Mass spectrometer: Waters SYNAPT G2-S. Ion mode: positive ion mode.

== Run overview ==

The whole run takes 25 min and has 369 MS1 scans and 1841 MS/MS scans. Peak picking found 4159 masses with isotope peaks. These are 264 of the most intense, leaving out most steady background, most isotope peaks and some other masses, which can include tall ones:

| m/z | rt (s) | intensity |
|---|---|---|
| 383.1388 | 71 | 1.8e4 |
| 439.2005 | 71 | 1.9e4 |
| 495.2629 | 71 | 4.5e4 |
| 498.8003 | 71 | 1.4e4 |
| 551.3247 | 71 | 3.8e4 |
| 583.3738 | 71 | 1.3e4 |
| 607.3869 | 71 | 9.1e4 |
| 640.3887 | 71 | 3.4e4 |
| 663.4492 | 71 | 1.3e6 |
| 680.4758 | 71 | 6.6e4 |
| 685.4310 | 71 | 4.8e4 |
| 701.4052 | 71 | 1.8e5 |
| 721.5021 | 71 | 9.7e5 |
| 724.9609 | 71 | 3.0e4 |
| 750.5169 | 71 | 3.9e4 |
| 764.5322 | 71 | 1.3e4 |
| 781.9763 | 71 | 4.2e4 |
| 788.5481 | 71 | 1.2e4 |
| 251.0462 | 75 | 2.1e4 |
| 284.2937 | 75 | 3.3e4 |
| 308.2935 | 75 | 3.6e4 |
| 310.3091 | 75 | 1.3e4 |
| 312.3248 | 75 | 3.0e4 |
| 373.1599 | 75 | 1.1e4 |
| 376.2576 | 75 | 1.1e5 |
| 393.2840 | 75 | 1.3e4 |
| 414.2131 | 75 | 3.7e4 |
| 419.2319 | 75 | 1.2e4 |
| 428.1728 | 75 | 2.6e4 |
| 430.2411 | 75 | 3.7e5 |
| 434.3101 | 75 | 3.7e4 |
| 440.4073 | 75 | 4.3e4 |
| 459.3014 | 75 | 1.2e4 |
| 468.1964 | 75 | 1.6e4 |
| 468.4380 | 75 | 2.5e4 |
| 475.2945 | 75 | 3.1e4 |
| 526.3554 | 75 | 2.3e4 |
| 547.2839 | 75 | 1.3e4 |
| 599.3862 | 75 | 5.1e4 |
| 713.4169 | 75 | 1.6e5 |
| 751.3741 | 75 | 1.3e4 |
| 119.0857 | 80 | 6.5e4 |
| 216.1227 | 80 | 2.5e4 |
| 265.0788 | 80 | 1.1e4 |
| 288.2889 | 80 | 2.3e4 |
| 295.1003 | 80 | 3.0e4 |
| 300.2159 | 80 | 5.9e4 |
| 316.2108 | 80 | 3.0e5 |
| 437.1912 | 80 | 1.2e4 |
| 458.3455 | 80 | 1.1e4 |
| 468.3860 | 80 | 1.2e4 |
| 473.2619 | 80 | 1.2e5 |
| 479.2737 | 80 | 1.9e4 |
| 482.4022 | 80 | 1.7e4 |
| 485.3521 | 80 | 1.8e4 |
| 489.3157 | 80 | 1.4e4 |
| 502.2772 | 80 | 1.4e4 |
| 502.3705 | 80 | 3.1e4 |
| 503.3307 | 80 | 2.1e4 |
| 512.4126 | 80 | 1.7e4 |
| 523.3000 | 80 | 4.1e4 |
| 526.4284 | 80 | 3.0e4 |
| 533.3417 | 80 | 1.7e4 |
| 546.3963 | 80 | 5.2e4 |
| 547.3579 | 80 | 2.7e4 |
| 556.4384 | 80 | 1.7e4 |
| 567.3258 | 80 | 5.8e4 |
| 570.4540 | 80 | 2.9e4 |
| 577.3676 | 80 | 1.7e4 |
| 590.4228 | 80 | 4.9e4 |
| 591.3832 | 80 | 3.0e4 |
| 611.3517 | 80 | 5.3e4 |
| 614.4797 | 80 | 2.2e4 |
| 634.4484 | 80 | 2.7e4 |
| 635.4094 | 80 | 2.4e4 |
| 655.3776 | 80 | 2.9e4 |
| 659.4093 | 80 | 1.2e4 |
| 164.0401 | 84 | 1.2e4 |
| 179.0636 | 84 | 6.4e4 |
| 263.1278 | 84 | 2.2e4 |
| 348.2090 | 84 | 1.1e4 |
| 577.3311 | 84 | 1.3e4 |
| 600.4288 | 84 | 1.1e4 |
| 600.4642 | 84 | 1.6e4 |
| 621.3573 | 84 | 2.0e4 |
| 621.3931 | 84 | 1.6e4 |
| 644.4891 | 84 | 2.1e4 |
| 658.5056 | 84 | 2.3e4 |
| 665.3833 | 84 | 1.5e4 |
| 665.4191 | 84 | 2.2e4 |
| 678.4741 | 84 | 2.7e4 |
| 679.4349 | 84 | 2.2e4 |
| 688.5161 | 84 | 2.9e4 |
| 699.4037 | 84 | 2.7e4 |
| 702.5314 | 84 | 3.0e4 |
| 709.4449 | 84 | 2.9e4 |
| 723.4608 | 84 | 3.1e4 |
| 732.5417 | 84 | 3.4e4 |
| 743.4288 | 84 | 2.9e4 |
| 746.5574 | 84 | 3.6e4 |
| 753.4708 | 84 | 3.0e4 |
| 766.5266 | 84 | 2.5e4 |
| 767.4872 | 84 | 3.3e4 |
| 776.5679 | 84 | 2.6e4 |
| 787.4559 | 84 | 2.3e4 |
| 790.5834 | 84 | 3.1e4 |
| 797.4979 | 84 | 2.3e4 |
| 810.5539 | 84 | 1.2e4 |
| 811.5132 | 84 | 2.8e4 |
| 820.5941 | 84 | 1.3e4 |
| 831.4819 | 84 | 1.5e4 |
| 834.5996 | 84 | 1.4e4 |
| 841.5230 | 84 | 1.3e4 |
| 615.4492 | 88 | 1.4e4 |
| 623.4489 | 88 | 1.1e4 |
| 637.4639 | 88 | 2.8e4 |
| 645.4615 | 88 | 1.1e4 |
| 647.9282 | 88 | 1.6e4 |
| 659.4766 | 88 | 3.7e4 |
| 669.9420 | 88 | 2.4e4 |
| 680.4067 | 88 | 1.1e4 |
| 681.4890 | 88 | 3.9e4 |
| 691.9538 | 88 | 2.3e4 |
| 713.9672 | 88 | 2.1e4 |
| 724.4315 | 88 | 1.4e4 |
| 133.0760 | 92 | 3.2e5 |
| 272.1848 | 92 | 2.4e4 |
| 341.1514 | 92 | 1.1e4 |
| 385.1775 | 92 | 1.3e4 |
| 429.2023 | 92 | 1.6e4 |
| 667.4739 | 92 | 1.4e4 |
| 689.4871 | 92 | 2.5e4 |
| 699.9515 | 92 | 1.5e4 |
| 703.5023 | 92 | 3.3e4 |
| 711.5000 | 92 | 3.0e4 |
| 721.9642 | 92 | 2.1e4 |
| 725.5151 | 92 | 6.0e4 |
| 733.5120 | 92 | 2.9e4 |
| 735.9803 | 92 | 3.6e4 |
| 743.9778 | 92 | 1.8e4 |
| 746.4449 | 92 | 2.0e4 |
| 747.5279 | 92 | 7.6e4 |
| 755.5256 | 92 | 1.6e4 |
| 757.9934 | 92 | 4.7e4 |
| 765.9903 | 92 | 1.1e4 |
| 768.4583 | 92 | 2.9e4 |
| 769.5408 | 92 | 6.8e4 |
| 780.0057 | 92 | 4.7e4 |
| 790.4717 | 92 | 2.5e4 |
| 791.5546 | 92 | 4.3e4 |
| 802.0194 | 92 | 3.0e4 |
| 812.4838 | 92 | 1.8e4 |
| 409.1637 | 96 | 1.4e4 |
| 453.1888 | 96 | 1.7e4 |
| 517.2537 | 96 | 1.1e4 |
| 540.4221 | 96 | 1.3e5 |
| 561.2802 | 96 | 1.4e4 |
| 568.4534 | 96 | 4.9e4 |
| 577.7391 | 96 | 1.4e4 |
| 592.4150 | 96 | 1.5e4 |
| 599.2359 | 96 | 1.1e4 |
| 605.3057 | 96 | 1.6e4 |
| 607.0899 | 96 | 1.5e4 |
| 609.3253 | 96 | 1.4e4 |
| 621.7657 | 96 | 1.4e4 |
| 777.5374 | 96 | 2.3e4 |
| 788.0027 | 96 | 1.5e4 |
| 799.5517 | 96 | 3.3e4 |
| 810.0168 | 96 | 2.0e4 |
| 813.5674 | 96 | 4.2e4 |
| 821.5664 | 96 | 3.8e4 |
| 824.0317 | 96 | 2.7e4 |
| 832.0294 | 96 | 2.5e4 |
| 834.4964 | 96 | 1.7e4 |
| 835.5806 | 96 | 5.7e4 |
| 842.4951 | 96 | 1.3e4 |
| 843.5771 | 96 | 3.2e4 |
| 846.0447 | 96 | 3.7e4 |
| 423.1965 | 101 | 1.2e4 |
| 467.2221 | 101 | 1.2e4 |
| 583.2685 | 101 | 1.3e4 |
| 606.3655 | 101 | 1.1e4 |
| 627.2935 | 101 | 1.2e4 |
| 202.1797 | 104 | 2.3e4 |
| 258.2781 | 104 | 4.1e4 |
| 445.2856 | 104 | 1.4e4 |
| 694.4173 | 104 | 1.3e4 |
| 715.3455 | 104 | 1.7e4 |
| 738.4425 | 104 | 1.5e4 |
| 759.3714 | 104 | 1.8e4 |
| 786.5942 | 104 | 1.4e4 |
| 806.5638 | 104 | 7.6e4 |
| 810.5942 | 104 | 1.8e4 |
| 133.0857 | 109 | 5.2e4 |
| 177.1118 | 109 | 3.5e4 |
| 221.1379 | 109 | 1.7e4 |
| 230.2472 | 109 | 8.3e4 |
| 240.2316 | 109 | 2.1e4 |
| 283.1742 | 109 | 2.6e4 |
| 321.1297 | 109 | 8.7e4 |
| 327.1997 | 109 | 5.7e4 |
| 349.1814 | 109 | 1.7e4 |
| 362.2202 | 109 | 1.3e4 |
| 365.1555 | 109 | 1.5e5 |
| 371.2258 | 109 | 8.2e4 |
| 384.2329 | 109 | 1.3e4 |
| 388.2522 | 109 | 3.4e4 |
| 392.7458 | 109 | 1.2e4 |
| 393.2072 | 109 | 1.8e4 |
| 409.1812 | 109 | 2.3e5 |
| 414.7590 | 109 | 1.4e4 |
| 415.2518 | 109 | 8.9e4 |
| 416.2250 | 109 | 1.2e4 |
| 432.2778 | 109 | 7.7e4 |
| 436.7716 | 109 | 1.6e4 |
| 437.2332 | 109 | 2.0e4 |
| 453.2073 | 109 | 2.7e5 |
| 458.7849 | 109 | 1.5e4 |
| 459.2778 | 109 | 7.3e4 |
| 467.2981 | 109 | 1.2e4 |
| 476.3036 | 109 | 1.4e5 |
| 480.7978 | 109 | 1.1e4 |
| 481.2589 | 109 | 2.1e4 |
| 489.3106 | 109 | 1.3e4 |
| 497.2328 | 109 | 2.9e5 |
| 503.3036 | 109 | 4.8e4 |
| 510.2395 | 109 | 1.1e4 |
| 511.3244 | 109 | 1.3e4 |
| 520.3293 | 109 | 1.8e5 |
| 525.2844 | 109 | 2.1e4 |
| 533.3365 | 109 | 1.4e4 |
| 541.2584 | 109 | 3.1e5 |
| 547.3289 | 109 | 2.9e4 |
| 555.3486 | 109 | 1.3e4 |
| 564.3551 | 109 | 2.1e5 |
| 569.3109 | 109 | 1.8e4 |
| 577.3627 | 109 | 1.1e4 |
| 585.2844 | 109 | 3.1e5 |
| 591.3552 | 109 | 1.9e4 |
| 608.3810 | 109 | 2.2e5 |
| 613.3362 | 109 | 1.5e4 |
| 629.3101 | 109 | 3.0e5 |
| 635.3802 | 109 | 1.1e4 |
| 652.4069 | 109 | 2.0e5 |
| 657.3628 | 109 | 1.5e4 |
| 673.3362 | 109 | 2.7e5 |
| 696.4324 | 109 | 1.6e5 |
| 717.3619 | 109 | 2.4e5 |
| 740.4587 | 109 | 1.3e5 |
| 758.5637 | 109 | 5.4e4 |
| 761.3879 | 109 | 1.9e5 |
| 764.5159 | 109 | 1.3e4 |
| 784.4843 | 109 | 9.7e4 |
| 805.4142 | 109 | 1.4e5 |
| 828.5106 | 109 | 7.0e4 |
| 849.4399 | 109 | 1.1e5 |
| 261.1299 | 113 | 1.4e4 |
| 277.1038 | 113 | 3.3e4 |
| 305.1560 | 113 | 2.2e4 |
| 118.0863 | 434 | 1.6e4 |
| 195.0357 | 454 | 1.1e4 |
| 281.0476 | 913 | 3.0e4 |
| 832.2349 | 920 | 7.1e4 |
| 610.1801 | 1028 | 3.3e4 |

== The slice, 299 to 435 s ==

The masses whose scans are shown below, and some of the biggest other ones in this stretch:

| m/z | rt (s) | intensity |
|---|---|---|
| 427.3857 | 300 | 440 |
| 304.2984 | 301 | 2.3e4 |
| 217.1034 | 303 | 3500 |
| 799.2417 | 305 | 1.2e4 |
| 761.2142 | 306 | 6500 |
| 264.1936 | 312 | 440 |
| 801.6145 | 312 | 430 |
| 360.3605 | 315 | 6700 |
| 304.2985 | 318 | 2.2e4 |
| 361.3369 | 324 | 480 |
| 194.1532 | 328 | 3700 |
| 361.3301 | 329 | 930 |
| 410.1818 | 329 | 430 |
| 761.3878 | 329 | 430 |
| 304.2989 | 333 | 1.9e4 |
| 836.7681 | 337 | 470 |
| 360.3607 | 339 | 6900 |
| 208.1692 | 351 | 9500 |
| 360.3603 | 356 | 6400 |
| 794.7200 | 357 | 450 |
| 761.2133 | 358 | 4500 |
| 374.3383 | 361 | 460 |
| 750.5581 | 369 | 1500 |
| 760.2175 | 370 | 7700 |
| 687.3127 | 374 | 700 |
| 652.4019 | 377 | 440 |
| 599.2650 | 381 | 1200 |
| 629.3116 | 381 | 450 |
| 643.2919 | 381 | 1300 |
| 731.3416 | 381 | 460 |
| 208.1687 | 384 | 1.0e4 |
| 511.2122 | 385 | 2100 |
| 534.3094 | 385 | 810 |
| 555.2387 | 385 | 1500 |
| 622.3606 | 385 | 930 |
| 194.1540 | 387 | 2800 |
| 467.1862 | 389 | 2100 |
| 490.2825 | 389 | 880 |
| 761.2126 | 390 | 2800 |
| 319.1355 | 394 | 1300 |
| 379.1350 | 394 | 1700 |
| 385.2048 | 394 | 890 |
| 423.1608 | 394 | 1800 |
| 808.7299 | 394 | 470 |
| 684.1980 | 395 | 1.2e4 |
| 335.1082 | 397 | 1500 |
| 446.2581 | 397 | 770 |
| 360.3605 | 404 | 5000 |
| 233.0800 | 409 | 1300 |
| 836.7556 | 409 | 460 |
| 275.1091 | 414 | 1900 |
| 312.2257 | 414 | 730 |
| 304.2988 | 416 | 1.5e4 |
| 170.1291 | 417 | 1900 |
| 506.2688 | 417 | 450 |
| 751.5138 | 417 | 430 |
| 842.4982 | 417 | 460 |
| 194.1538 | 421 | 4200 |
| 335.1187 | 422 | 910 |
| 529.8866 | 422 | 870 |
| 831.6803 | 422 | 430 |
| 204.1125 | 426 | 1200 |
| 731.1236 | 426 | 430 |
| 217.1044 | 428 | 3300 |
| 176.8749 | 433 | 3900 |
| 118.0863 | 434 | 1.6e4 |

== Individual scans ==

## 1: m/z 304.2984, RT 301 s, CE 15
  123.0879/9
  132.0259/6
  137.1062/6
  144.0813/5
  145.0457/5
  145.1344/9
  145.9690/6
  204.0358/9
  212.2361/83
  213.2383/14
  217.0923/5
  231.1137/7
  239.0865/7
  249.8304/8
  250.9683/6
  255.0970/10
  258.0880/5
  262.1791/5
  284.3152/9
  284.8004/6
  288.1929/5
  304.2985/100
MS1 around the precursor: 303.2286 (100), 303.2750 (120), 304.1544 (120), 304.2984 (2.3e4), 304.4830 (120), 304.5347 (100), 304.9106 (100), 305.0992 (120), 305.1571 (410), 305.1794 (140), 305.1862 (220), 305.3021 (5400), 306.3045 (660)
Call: Tentatively Benzododecinium, CCCCCCCCCCCC[N+](C)(C)Cc1ccccc1 or a related isomer (C21H38N, [M]+). Class: Benzene and substituted derivatives.

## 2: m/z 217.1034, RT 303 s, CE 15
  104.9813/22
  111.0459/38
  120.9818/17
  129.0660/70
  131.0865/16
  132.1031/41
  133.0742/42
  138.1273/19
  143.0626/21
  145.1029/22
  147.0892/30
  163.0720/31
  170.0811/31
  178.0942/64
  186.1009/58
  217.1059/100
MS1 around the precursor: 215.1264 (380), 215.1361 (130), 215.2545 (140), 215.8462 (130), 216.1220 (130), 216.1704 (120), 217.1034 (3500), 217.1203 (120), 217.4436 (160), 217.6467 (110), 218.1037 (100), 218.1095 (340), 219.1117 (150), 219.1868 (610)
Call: Neutral losses: 3 H2O to 163.0720. Fragments with one fitting formula: 132.1031 C6H14NO2+.

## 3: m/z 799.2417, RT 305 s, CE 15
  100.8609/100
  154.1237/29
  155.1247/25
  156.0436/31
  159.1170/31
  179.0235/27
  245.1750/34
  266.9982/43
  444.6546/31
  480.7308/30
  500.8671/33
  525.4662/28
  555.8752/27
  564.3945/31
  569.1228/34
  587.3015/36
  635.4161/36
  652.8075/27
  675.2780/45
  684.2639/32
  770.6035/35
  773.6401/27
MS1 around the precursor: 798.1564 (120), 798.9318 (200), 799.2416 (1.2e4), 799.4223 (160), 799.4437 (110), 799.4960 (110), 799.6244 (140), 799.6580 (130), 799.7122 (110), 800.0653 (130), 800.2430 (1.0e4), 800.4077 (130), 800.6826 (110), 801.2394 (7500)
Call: Fragments with one fitting formula: 159.1170 C12H15+, 154.1237 C9H16NO+.

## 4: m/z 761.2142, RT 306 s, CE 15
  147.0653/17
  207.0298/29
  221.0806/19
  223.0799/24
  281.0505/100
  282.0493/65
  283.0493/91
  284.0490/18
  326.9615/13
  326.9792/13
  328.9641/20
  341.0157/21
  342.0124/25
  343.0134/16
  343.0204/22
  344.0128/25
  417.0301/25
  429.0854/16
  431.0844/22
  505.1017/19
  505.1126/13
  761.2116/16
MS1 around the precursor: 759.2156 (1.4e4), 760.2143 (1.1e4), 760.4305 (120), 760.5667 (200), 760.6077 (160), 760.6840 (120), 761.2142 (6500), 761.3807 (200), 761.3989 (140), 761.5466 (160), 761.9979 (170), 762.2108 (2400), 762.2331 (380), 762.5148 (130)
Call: Likely siloxane background ion. This scan alone may not settle the call.

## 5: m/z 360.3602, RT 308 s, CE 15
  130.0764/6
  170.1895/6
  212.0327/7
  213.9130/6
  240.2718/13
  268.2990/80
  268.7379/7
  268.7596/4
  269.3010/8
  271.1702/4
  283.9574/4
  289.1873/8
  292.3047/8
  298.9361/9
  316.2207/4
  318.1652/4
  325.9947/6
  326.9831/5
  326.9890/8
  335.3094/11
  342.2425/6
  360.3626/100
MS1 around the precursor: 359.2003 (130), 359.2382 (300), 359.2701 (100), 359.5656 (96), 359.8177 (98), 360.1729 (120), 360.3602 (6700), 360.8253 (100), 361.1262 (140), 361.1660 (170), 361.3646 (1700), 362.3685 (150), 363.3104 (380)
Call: Tentatively Cetalkonium, CCCCCCCCCCCCCCCC[N+](C)(C)Cc1ccccc1 or a related isomer (C25H46N, [M]+). Class: Benzene and substituted derivatives.

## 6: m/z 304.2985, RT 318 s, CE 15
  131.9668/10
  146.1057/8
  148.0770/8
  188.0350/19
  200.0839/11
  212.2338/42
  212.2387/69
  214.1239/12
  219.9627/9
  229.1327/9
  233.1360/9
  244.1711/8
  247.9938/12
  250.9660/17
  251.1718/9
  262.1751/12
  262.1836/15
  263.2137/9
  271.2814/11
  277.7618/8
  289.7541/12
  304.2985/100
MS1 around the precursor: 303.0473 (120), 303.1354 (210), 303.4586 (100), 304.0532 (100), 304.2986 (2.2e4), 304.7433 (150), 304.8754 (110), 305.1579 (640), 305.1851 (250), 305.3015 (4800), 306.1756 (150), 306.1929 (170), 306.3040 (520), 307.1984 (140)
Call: Tentatively Benzododecinium, CCCCCCCCCCCC[N+](C)(C)Cc1ccccc1 or a related isomer (C21H38N, [M]+).

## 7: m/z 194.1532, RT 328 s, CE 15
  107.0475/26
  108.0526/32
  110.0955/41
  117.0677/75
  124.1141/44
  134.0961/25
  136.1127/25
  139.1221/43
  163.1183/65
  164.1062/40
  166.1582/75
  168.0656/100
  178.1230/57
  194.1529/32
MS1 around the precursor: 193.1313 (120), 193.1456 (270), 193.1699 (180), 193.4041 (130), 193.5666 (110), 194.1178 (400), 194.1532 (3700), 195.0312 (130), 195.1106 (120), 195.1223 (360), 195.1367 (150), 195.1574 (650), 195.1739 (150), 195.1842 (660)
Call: Neutral losses: CO to 166.1582. Fragments with one fitting formula: 136.1127 C9H14N+, 134.0961 C9H12N+.

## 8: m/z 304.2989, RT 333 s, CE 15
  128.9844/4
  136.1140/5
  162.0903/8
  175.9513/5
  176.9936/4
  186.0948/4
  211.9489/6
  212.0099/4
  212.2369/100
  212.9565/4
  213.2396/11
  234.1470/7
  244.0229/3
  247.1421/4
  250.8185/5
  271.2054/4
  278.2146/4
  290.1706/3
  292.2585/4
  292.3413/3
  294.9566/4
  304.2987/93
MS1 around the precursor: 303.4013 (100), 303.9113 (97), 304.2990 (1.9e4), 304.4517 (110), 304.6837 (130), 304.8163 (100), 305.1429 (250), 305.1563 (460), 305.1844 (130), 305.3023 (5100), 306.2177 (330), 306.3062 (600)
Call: Tentatively Benzododecinium, CCCCCCCCCCCC[N+](C)(C)Cc1ccccc1 or a related isomer (C21H38N, [M]+). Class: Benzene and substituted derivatives.

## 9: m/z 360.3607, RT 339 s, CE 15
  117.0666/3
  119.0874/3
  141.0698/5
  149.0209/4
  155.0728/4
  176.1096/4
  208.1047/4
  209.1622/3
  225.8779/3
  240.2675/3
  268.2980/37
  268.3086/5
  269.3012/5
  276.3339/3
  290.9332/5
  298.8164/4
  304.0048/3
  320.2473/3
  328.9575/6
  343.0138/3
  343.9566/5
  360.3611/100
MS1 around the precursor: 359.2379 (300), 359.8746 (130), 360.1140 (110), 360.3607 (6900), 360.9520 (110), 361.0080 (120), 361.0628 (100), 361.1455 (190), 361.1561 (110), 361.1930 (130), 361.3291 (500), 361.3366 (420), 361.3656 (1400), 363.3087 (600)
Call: Ion formula C25H46N+; adduct and structure open.

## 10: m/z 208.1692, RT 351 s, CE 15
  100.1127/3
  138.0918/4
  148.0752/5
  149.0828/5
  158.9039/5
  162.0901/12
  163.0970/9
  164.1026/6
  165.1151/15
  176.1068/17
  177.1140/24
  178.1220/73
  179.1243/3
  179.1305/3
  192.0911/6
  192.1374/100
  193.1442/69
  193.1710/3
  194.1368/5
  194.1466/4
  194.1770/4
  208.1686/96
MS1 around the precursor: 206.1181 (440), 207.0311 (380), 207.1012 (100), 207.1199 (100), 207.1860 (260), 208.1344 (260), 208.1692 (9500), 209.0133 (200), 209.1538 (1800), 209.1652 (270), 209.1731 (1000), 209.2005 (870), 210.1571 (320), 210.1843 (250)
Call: Best ion formula, uncertain: C13H22NO+.
Ranked candidates for C13H21NO [M+H]+: CC(C)(C)c1ccc(O)c(C(C)(C)C)n1 (in silico): 0.13; not listed: 0.87

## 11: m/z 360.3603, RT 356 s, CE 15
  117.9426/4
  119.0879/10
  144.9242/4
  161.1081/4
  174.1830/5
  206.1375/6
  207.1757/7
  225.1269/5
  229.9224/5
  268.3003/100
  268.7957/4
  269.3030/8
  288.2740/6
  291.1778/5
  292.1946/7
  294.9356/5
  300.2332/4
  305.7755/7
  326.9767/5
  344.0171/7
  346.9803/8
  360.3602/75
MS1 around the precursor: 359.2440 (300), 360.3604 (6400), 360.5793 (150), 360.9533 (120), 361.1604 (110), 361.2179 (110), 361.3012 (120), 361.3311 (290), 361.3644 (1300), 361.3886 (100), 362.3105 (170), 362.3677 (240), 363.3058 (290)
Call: Tentatively Cetalkonium, CCCCCCCCCCCCCCCC[N+](C)(C)Cc1ccccc1 or a related isomer (C25H46N, [M]+). Class: Benzene and substituted derivatives.

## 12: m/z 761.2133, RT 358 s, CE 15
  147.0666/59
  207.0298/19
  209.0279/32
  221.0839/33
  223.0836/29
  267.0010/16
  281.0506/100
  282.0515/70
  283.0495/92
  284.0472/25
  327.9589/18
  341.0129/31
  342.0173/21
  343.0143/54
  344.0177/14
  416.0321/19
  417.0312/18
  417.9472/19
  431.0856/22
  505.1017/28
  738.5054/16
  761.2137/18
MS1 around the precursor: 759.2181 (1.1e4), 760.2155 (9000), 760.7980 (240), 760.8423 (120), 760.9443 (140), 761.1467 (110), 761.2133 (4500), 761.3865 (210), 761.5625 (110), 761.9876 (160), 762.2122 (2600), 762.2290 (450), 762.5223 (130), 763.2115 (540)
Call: Likely siloxane background ion. This scan alone may not settle the call.

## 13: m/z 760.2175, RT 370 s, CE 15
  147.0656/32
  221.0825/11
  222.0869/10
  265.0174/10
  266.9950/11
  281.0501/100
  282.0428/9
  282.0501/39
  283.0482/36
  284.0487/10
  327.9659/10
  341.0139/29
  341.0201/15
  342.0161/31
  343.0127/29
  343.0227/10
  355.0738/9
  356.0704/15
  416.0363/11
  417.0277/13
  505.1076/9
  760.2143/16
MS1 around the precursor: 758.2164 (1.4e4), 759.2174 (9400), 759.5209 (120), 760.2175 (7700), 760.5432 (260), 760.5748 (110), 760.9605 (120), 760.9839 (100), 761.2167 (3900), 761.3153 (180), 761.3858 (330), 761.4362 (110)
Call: Likely siloxane background ion.

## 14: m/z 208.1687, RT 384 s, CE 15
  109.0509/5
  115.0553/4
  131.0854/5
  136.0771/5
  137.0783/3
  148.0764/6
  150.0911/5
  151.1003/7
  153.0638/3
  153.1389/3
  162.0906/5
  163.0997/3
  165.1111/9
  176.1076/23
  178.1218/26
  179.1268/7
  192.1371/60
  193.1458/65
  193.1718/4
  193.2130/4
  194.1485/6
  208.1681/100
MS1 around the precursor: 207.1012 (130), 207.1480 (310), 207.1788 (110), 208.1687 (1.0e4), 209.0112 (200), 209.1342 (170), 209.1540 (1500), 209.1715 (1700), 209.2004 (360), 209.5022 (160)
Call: Fragments with one fitting formula: 153.1389 C9H17N2+.

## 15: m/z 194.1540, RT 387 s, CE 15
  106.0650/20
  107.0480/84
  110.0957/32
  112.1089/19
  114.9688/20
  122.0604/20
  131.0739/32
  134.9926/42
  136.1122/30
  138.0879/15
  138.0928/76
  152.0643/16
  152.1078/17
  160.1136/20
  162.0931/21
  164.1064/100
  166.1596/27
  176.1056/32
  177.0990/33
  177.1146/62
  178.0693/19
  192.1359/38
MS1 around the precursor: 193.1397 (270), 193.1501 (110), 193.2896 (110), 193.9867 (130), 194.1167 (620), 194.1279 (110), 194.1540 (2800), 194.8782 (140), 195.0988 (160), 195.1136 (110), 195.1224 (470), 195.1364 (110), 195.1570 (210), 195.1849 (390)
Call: Neutral losses: CO to 166.1596, C3H6 to 152.1078, C4H8 to 138.0928. Best ion formula, uncertain: C12H20NO+.

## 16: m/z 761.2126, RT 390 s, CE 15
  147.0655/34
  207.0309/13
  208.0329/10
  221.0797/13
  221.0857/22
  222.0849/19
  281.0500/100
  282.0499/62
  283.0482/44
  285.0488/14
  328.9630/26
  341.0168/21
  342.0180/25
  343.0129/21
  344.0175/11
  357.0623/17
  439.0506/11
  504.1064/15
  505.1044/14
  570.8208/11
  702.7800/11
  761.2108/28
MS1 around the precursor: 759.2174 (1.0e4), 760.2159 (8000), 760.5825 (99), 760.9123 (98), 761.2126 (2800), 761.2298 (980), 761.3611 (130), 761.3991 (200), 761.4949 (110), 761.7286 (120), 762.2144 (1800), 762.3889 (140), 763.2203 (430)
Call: Likely siloxane background ion. This scan alone may not settle the call. The spectrum may be mixed.

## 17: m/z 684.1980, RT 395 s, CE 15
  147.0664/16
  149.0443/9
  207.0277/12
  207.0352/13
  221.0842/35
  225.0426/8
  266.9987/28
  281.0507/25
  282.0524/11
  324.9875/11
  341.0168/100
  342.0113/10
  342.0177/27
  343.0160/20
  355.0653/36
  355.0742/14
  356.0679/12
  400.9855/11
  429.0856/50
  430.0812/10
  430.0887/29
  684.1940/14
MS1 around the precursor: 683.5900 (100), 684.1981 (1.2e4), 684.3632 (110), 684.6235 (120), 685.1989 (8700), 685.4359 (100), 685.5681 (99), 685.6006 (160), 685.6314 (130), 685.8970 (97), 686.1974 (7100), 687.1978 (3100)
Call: Likely siloxane background ion. This scan alone may not settle the call.

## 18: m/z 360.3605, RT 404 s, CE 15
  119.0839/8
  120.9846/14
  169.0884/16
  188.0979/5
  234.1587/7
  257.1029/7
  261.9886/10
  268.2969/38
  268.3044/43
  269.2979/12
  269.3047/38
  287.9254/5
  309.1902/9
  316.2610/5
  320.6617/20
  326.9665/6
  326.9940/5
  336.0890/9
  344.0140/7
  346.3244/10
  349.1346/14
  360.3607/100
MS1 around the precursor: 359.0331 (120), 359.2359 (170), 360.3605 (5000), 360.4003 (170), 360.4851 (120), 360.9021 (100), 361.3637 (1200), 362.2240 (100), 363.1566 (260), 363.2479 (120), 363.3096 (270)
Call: Ion formula C25H46N+; adduct and structure open. This scan alone may not settle the call. Some main peaks are unassigned, so the spectrum may be mixed.

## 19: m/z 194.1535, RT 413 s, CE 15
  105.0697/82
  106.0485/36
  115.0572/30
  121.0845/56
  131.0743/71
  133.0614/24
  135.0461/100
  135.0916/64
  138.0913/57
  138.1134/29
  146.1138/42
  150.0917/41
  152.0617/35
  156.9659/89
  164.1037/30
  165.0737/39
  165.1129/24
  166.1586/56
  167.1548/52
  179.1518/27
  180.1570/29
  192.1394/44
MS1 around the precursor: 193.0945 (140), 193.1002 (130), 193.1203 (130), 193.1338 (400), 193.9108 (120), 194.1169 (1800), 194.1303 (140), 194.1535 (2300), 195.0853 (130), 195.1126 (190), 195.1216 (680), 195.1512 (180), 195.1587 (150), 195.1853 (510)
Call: Neutral losses: CO to 166.1586, C4H8 to 138.0913. Fragments with one fitting formula: 135.0916 C8H11N2+, 105.0697 C8H9+. The spectrum may be mixed.

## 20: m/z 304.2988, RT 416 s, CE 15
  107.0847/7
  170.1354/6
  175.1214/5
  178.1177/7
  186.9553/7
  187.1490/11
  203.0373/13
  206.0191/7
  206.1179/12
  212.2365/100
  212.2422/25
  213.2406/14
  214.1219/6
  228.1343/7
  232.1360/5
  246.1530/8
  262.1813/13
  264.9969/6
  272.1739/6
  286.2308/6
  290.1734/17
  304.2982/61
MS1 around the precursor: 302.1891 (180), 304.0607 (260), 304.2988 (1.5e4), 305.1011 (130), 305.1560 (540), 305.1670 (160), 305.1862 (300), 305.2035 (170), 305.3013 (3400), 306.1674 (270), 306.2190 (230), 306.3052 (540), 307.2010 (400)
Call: Tentatively Benzododecinium, CCCCCCCCCCCC[N+](C)(C)Cc1ccccc1 or a related isomer (C21H38N, [M]+).

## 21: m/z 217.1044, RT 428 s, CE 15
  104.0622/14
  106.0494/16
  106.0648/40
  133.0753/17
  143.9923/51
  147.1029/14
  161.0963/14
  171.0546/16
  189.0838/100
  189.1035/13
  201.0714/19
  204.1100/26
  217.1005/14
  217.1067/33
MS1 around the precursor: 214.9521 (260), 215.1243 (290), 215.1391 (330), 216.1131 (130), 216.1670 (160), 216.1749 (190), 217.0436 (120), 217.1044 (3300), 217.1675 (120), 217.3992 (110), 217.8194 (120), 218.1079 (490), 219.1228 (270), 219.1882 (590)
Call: Fragments with one fitting formula: 106.0648 C7H8N+.

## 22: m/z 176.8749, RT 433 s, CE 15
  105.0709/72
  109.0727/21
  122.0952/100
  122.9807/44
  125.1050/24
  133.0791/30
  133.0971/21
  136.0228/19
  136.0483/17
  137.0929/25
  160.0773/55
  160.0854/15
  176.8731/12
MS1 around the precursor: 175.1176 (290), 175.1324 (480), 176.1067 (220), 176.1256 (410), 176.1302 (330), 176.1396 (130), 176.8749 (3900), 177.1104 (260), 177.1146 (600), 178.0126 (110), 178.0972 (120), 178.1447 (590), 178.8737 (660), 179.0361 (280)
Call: No confident match or formula.

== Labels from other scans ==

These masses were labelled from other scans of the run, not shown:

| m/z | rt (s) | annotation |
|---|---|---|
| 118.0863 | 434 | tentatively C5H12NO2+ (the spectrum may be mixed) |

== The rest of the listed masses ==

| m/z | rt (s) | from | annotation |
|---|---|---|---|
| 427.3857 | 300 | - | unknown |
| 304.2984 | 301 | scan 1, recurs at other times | tentatively Benzododecinium or an isomer, C21H38N [M]+, usually a lab contaminant (perhaps background, or a peak's tail) |
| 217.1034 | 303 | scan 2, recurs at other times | unknown (perhaps background, or a peak's tail) |
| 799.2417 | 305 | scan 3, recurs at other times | unknown (perhaps background, or a peak's tail) |
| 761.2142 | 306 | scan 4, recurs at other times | probably a siloxane background ion (perhaps background, or a peak's tail) |
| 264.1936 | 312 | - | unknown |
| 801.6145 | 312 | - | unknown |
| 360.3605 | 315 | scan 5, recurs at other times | tentatively Cetalkonium or an isomer, C25H46N [M]+, usually a lab contaminant (perhaps background, or a peak's tail) |
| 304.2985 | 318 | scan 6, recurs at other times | tentatively Benzododecinium or an isomer, C21H38N [M]+, usually a lab contaminant (perhaps background, or a peak's tail) |
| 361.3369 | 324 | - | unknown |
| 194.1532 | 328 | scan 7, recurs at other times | unknown (perhaps background, or a peak's tail) |
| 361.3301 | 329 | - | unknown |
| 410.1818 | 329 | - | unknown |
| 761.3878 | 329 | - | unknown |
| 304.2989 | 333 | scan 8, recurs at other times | tentatively Benzododecinium or an isomer, C21H38N [M]+, usually a lab contaminant (perhaps background, or a peak's tail) |
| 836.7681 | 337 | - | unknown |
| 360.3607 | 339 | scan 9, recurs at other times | probably C25H46N+ (perhaps background, or a peak's tail) |
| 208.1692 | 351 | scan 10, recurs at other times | tentatively C13H22NO+ (perhaps background, or a peak's tail) |
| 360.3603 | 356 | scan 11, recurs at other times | tentatively Cetalkonium or an isomer, C25H46N [M]+, usually a lab contaminant (perhaps background, or a peak's tail) |
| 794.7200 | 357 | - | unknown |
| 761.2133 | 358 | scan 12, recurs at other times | probably a siloxane background ion (perhaps background, or a peak's tail) |
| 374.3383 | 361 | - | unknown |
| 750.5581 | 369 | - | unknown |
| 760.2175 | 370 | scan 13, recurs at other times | probably a siloxane background ion (perhaps background, or a peak's tail) |
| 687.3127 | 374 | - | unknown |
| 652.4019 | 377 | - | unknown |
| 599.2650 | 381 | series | probably a PEG-type polymer or detergent, in a series with steps of C2H4O |
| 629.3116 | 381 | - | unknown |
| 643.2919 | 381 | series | probably a PEG-type polymer or detergent, in a series with steps of C2H4O |
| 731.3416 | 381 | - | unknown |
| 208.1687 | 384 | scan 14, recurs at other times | unknown (perhaps background, or a peak's tail) |
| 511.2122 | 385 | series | probably a PEG-type polymer or detergent, in a series with steps of C2H4O |
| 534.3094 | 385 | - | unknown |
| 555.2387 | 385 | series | probably a PEG-type polymer or detergent, in a series with steps of C2H4O |
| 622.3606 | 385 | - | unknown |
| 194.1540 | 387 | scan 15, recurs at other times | tentatively C12H20NO+ (perhaps background, or a peak's tail) |
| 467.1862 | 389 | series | probably a PEG-type polymer or detergent, in a series with steps of C2H4O |
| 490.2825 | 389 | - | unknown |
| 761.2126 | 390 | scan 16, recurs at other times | probably a siloxane background ion (perhaps background, or a peak's tail) |
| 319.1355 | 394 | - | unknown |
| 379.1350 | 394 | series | probably a PEG-type polymer or detergent, in a series with steps of C2H4O |
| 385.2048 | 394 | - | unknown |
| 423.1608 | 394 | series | probably a PEG-type polymer or detergent, in a series with steps of C2H4O |
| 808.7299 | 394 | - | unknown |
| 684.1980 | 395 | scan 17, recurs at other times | probably a siloxane background ion (perhaps background, or a peak's tail) |
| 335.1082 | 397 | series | probably a PEG-type polymer or detergent, in a series with steps of C2H4O |
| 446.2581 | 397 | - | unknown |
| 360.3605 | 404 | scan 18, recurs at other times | probably C25H46N+ (the spectrum may be mixed) (perhaps background, or a peak's tail) |
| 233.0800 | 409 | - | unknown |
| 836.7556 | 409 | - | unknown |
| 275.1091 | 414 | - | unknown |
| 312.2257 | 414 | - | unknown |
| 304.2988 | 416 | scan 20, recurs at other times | tentatively Benzododecinium or an isomer, C21H38N [M]+, usually a lab contaminant (perhaps background, or a peak's tail) |
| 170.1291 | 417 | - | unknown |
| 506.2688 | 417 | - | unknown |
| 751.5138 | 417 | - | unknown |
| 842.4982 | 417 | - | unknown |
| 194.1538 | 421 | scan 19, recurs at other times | unknown (perhaps background, or a peak's tail) |
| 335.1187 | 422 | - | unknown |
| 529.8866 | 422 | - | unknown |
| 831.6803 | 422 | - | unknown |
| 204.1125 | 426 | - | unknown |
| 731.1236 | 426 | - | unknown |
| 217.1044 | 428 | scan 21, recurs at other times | unknown (perhaps background, or a peak's tail) |
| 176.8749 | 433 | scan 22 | unknown |